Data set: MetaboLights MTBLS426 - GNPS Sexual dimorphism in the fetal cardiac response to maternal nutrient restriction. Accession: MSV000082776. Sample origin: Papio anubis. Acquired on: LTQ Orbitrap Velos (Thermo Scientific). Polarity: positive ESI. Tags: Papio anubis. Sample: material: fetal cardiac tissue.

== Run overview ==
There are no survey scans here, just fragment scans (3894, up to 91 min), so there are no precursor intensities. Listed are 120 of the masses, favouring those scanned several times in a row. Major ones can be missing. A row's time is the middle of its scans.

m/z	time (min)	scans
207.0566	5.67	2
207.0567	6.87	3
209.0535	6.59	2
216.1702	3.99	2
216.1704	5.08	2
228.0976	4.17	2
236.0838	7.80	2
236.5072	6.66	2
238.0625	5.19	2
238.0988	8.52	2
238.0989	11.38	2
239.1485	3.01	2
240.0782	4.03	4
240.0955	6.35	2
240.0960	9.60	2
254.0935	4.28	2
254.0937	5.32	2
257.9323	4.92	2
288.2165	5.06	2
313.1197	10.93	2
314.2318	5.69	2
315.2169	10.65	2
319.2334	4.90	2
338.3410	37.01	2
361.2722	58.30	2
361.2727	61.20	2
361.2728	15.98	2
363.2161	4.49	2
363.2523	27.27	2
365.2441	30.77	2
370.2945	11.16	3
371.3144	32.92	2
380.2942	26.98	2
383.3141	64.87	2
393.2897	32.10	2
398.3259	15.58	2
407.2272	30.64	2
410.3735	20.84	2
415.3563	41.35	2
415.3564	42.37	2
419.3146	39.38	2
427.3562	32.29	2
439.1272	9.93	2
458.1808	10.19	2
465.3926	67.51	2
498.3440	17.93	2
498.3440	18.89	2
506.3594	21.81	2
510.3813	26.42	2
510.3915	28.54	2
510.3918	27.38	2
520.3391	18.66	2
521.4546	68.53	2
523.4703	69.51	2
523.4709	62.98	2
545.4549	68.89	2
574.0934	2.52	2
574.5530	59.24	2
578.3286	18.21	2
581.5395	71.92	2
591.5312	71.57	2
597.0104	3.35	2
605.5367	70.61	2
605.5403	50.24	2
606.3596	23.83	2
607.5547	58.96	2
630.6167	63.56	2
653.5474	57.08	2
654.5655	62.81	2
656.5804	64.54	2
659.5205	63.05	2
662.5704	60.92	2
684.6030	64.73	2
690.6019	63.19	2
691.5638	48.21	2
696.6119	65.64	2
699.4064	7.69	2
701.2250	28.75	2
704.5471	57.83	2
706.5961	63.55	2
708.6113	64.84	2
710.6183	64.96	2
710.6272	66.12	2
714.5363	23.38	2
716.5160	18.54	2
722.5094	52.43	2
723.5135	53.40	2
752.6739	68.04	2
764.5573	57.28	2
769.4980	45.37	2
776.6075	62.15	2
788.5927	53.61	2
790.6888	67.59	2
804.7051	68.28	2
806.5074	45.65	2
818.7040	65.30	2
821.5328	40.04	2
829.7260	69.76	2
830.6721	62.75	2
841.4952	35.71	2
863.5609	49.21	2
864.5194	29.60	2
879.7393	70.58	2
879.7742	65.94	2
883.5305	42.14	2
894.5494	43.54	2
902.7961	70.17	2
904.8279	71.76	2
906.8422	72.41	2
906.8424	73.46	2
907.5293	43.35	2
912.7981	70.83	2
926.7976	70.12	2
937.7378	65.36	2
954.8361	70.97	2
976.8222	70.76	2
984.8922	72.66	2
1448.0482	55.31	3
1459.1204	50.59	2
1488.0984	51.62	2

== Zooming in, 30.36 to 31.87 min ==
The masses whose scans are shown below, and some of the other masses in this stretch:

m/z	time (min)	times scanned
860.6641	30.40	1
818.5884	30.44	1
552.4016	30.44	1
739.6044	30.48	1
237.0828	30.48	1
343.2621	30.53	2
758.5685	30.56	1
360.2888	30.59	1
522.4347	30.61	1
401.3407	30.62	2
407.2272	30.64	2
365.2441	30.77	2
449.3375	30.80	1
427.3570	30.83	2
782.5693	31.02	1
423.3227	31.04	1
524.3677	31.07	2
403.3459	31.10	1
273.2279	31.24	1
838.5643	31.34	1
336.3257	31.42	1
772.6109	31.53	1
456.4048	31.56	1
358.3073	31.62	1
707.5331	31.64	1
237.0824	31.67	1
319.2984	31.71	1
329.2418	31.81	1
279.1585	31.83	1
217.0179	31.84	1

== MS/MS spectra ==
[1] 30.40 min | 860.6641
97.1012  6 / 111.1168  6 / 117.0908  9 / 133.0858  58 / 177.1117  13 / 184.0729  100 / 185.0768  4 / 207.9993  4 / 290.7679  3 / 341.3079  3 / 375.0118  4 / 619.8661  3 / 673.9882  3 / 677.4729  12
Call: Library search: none. Formula: undetermined. Low-mass fragments fit 133.0858 C6H13O3+, 111.1168 C8H15+, 97.1012 C7H13+. Often a marker: 133.0858 (polyethylene glycol unit); isomers are possible.

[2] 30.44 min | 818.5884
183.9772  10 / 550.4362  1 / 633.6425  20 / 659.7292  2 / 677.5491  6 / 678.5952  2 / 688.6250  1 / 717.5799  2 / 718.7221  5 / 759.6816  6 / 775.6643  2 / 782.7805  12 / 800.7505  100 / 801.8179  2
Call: Ion formula probably C44H85NO10P+. Some main peaks are unassigned, so the spectrum may be mixed.

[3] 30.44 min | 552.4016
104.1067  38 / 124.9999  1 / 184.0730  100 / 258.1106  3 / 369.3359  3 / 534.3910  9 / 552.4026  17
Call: LPC 20:0, C28H58NO7P, [M+H]+; lysophosphatidylcholine by its class-specific fragments.
Assigned peaks:
  104.1067 C5H14NO+
  184.0730 C5H15NO4P+
  534.3910 C28H57NO6P+
  552.4026 C28H59NO7P+ precursor

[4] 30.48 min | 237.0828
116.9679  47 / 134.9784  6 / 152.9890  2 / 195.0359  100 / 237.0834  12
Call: Likely inorganic or metal-containing ion. (p = 0.93)

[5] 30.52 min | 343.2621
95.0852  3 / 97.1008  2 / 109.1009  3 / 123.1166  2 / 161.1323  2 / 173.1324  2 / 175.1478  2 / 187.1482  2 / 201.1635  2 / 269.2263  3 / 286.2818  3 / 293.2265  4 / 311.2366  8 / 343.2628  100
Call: Tentatively the lipid FA 22:6 methyl ester (C23H34O2, [M+H]+). (p = 0.59).
Assigned peaks:
  95.0852 C7H11+
  97.1008 C7H13+
  109.1009 C8H13+
  123.1166 C9H15+
  161.1323 C12H17+
  173.1324 C13H17+
  175.1478 C13H19+
  187.1482 C14H19+
  201.1635 C15H21+
  269.2263 C20H29+
  293.2265 C22H29+
  311.2366 C22H31O+
  343.2628 C23H35O2+ precursor

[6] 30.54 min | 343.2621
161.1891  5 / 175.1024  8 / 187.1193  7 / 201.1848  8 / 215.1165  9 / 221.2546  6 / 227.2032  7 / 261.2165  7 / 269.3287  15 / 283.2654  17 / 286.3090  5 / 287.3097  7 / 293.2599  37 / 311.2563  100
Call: Ion formula C23H35O2+; adduct and structure open. A better scan would help confirm this. Some main peaks are unassigned, so the spectrum may be mixed.

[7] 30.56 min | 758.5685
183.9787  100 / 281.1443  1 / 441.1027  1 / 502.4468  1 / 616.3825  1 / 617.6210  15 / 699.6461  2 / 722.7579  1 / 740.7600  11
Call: Probably PC 34:2, C42H80NO8P, as [M+H]+. (p = 0.72)

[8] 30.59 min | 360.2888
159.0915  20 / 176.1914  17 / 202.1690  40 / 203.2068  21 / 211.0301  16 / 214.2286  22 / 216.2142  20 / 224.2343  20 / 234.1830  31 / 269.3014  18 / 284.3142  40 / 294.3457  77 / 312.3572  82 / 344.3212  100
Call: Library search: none. Formula: undetermined. Low-mass fragments fit 159.0915 C10H11N2+. Often a marker: 159.0915 (tryptophan immonium); isomers are possible.

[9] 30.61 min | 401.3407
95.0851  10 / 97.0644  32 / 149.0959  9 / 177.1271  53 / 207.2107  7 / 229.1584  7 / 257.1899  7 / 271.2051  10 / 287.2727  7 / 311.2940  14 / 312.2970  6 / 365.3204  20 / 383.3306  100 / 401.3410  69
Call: Formula C27H44O2, ion [M+H]+. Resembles 7-alpha-hydroxy-4-cholesten-3-one (CC(C)CCCC(C)C1CCC2C3C(O)CC4=CC(=O)CCC4(C)C3CCC12C) but not peak for peak; possibly an isomer. Alternative with the same formula: 7alpha-Hydroxy-4-cholesten-3-one (CC(C)CCCC(C)C1CCC2C3C(O)C=C4CC(=O)CCC4(C)C3CCC12C). Belongs to Lipids and lipid-like molecules / Steroids and steroid derivatives.
Assigned peaks:
  95.0851 C7H11+
  97.0644 C6H9O+
  149.0959 C10H13O+
  177.1271 C12H17O+
  207.2107 C15H27+
  229.1584 C16H21O+
  257.1899 C18H25O+
  271.2051 C19H27O+
  287.2727 C21H35+
  365.3204 C27H41+
  383.3306 C27H43O+
  401.3410 C27H45O2+ precursor

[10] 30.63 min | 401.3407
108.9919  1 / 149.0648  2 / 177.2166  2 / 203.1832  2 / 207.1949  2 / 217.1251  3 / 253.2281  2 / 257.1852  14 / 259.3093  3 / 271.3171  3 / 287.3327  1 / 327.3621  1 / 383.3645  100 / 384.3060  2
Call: Ion formula C27H45O2+; adduct and structure open. A better scan would help confirm this. Some main peaks are unassigned, so the spectrum may be mixed.

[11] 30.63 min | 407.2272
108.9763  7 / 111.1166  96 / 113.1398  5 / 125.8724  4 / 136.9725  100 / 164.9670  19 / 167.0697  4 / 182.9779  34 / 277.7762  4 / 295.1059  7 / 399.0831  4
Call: C20H39O4S2+; most likely C20H38O4S2 as [M+H]+. No structure assigned. (p = 0.97).
Chance of each structure for C20H38O4S2 [M+H]+:
  CCCCC(CC)COC(=O)CSSCC(=O)OCC(CC)CCCC 0.26
  CC(C)CCCCCOC(=O)CSSCC(=O)OCCCCCC(C)C 0.12
  octyl 2-[(2-octoxy-2-oxoethyl)disulfanyl]acetate, CCCCCCCCOC(=O)CSSCC(=O)OCCCCCCCC 0.06
  not listed 0.56
Assigned peaks:
  111.1166 C8H15+
  136.9725 C3H5O2S2+
  164.9670 C4H5O3S2+
  167.0697 C9H11O3+
  182.9779 C4H7O4S2+

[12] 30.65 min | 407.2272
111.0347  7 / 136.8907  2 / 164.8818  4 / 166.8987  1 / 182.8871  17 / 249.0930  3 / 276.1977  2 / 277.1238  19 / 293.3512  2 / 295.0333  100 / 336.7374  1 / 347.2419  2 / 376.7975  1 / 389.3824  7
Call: Ion formula C20H39O4S2+; adduct and structure open. A better scan would help confirm this. Some main peaks are unassigned, so the spectrum may be mixed.

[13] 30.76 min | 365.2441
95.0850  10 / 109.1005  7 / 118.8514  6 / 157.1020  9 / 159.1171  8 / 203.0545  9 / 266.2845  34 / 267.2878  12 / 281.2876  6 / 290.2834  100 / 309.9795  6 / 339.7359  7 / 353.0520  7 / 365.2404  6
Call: Ion formula probably C23H34NaO2+. Another ion of the same compound would help confirm this.

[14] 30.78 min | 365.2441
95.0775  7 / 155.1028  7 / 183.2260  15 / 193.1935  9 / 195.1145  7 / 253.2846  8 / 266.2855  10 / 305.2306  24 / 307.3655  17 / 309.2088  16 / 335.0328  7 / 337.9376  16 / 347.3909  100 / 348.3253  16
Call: Ion formula probably C23H34NaO2+. Another ion of the same compound would help confirm this. Some main peaks are unassigned, so the spectrum may be mixed.

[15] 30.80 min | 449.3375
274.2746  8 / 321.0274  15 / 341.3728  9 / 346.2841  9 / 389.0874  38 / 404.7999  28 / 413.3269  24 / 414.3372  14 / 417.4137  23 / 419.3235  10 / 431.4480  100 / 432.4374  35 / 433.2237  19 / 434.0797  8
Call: Ion formula probably C29H46NaO2+. Another ion of the same compound would help confirm this. Some main peaks are unassigned, so the spectrum may be mixed.

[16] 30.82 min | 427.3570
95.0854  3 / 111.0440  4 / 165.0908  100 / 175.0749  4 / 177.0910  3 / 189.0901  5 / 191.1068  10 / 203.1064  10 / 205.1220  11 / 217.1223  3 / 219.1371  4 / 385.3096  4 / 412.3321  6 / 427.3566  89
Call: Ion formula probably C29H47O2+. A better scan would help confirm this. (p = 0.83).
Chance of each structure for C29H46O2 [M+H]+:
  CC(C)=CCCC(C)=CCCC(C)CCCC1(C)CCc2c(C)c(O)c(C)c(C)c2O1 0.33
  CC(C)=CCCC(C)=CCCC(C)=CCCC(C)CCc1c(C)c(O)c(C)c(C)c1O 0.05
  not listed 0.62
Assigned peaks:
  165.0908 C10H13O2+
  189.0901 C12H13O2+
  191.1068 C12H15O2+
  203.1064 C13H15O2+
  205.1220 C13H17O2+
  219.1371 C14H19O2+
  427.3566 C29H47O2+ precursor

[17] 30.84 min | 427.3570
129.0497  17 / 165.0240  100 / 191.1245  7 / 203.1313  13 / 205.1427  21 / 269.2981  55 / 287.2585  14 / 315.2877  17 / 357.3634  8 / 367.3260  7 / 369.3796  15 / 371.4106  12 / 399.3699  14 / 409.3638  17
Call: Ion formula probably C29H47O2+. A better scan would help confirm this. Some main peaks are unassigned, so the spectrum may be mixed.

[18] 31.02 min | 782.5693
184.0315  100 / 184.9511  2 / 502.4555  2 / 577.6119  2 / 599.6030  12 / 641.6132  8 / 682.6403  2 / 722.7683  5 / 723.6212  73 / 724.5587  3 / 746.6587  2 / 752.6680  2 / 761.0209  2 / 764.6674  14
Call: Tentatively the lipid PC 36:4 (C44H80NO8P, [M+H]+). (p = 0.58)

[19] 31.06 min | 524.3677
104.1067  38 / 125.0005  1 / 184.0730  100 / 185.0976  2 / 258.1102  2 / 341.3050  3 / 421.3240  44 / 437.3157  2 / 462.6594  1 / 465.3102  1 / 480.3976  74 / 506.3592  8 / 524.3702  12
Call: lysophosphatidylcholine; LPC 18:0; C26H54NO7P; [M+H]+.
Assigned peaks:
  104.1067 C5H14NO+
  184.0730 C5H15NO4P+
  506.3592 C26H53NO6P+
  524.3702 C26H55NO7P+ precursor

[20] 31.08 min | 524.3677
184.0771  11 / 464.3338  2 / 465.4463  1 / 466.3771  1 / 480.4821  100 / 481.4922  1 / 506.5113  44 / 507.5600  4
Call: Ion formula probably C26H55NO7P+. A better scan would help confirm this. Some main peaks are unassigned, so the spectrum may be mixed.

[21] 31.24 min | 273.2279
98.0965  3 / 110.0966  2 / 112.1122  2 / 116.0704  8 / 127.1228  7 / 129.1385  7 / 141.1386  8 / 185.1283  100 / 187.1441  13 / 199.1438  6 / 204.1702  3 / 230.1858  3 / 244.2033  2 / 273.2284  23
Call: C13H29N4O2+; most likely C13H28N4O2 as [M+H]+. No structure assigned. (p = 0.70).
Assigned peaks:
  116.0704 C5H10NO2+
  127.1228 C7H15N2+
  129.1385 C7H17N2+
  141.1386 C8H17N2+
  185.1283 C9H17N2O2+
  187.1441 C9H19N2O2+
  199.1438 C10H19N2O2+
  273.2284 C13H29N4O2+ precursor

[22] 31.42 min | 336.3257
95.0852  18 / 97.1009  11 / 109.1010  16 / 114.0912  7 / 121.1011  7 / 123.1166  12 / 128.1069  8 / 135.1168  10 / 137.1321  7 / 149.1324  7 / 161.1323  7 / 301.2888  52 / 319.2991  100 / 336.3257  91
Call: Ion formula C22H42NO+; adduct and structure open. (p = 0.99).
Assigned peaks:
  95.0852 C7H11+
  97.1009 C7H13+
  109.1010 C8H13+
  114.0912 C6H12NO+
  121.1011 C9H13+
  123.1166 C9H15+
  128.1069 C7H14NO+
  135.1168 C10H15+
  137.1321 C10H17+
  149.1324 C11H17+
  161.1323 C12H17+
  301.2888 C22H37+
  319.2991 C22H39O+
  336.3257 C22H42NO+ precursor

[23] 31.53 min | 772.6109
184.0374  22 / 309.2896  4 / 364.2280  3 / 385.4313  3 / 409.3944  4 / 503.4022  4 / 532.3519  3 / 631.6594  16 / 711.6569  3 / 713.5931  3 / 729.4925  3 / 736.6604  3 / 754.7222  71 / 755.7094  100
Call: Ion formula C40H86NO12+; adduct and structure open. A better scan would help confirm this. Some main peaks are unassigned, so the spectrum may be mixed.

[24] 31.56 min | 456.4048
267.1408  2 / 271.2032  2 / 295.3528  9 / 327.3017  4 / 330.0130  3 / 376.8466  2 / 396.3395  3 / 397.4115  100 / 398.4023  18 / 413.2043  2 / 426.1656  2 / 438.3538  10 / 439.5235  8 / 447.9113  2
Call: Ion formula probably C27H54NO4+. A better scan would help confirm this. Some main peaks are unassigned, so the spectrum may be mixed.

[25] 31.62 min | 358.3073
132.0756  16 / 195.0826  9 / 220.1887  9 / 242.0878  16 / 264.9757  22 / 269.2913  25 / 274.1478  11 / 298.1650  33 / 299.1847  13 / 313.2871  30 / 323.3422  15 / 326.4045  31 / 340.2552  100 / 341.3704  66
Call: Ion formula probably C22H41NNaO+. Another ion of the same compound would help confirm this. Some main peaks are unassigned, so the spectrum may be mixed.

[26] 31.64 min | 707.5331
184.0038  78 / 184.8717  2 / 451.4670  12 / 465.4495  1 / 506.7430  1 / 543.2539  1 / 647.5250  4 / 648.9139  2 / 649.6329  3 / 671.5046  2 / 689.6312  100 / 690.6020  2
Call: Ion formula probably C37H76N2O8P+. A better scan would help confirm this. Some main peaks are unassigned, so the spectrum may be mixed.

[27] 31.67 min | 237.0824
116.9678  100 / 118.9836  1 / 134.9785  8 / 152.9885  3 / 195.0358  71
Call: Likely inorganic or metal-containing ion. (p = 0.93)

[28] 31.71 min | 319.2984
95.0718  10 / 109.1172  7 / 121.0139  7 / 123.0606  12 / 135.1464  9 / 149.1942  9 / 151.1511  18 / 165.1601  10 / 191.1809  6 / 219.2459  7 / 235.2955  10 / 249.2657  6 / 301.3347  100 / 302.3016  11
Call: Ion formula C22H39O+; adduct and structure open. A better scan would help confirm this. Some main peaks are unassigned, so the spectrum may be mixed.

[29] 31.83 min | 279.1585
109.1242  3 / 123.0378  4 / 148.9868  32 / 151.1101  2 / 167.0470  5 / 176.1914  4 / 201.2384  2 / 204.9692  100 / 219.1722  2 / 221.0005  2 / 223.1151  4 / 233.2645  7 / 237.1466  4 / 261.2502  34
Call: Ion formula C16H23O4+; adduct and structure open. A better scan would help confirm this. Some main peaks are unassigned, so the spectrum may be mixed.

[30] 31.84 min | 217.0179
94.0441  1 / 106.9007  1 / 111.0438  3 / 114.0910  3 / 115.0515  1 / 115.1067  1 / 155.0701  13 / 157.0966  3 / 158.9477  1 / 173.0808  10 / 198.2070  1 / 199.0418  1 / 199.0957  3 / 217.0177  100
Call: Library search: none. Formula: undetermined. Low-mass fragments fit 111.0438 C6H7O2+.

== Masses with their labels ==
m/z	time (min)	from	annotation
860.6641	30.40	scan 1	unknown
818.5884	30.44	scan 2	tentatively C44H85NO10P+ (the spectrum may be mixed)
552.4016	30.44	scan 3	LPC 20:0, C28H58NO7P [M+H]+
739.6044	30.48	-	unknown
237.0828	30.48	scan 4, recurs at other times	probably an inorganic or metal-containing ion (perhaps background, or a peak's tail)
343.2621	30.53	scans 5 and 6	tentatively FA 22:6 methyl ester, C23H34O2 [M+H]+
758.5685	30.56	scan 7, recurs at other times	likely PC 34:2, C42H80NO8P [M+H]+ (perhaps background, or a peak's tail)
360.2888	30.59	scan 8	unknown
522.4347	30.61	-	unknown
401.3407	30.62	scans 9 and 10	tentatively 7-alpha-hydroxy-4-cholesten-3-one or an isomer, C27H44O2 [M+H]+
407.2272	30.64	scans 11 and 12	probably C20H38O4S2 [M+H]+
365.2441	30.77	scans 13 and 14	tentatively C23H34NaO2+
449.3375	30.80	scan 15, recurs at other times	tentatively C29H46NaO2+ (the spectrum may be mixed) (perhaps background, or a peak's tail)
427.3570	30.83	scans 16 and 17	tentatively C29H47O2+
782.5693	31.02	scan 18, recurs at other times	tentatively PC 36:4, C44H80NO8P [M+H]+ (perhaps background, or a peak's tail)
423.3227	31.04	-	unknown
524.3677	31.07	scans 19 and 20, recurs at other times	LPC 18:0, C26H54NO7P [M+H]+ (perhaps background, or a peak's tail)
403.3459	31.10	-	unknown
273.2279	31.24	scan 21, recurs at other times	probably C13H28N4O2 [M+H]+ (perhaps background, or a peak's tail)
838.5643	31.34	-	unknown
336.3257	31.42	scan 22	C22H42NO+
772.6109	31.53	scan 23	probably C40H86NO12+ (the spectrum may be mixed)
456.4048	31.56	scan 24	tentatively C27H54NO4+ (the spectrum may be mixed)
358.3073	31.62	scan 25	tentatively C22H41NNaO+ (the spectrum may be mixed)
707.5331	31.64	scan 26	tentatively C37H76N2O8P+ (the spectrum may be mixed)
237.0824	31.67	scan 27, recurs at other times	probably an inorganic or metal-containing ion (perhaps background, or a peak's tail)
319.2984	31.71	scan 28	probably C22H39O+ (the spectrum may be mixed)
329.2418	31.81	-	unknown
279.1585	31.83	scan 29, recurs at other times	probably C16H23O4+ (the spectrum may be mixed) (perhaps background, or a peak's tail)
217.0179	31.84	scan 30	unknown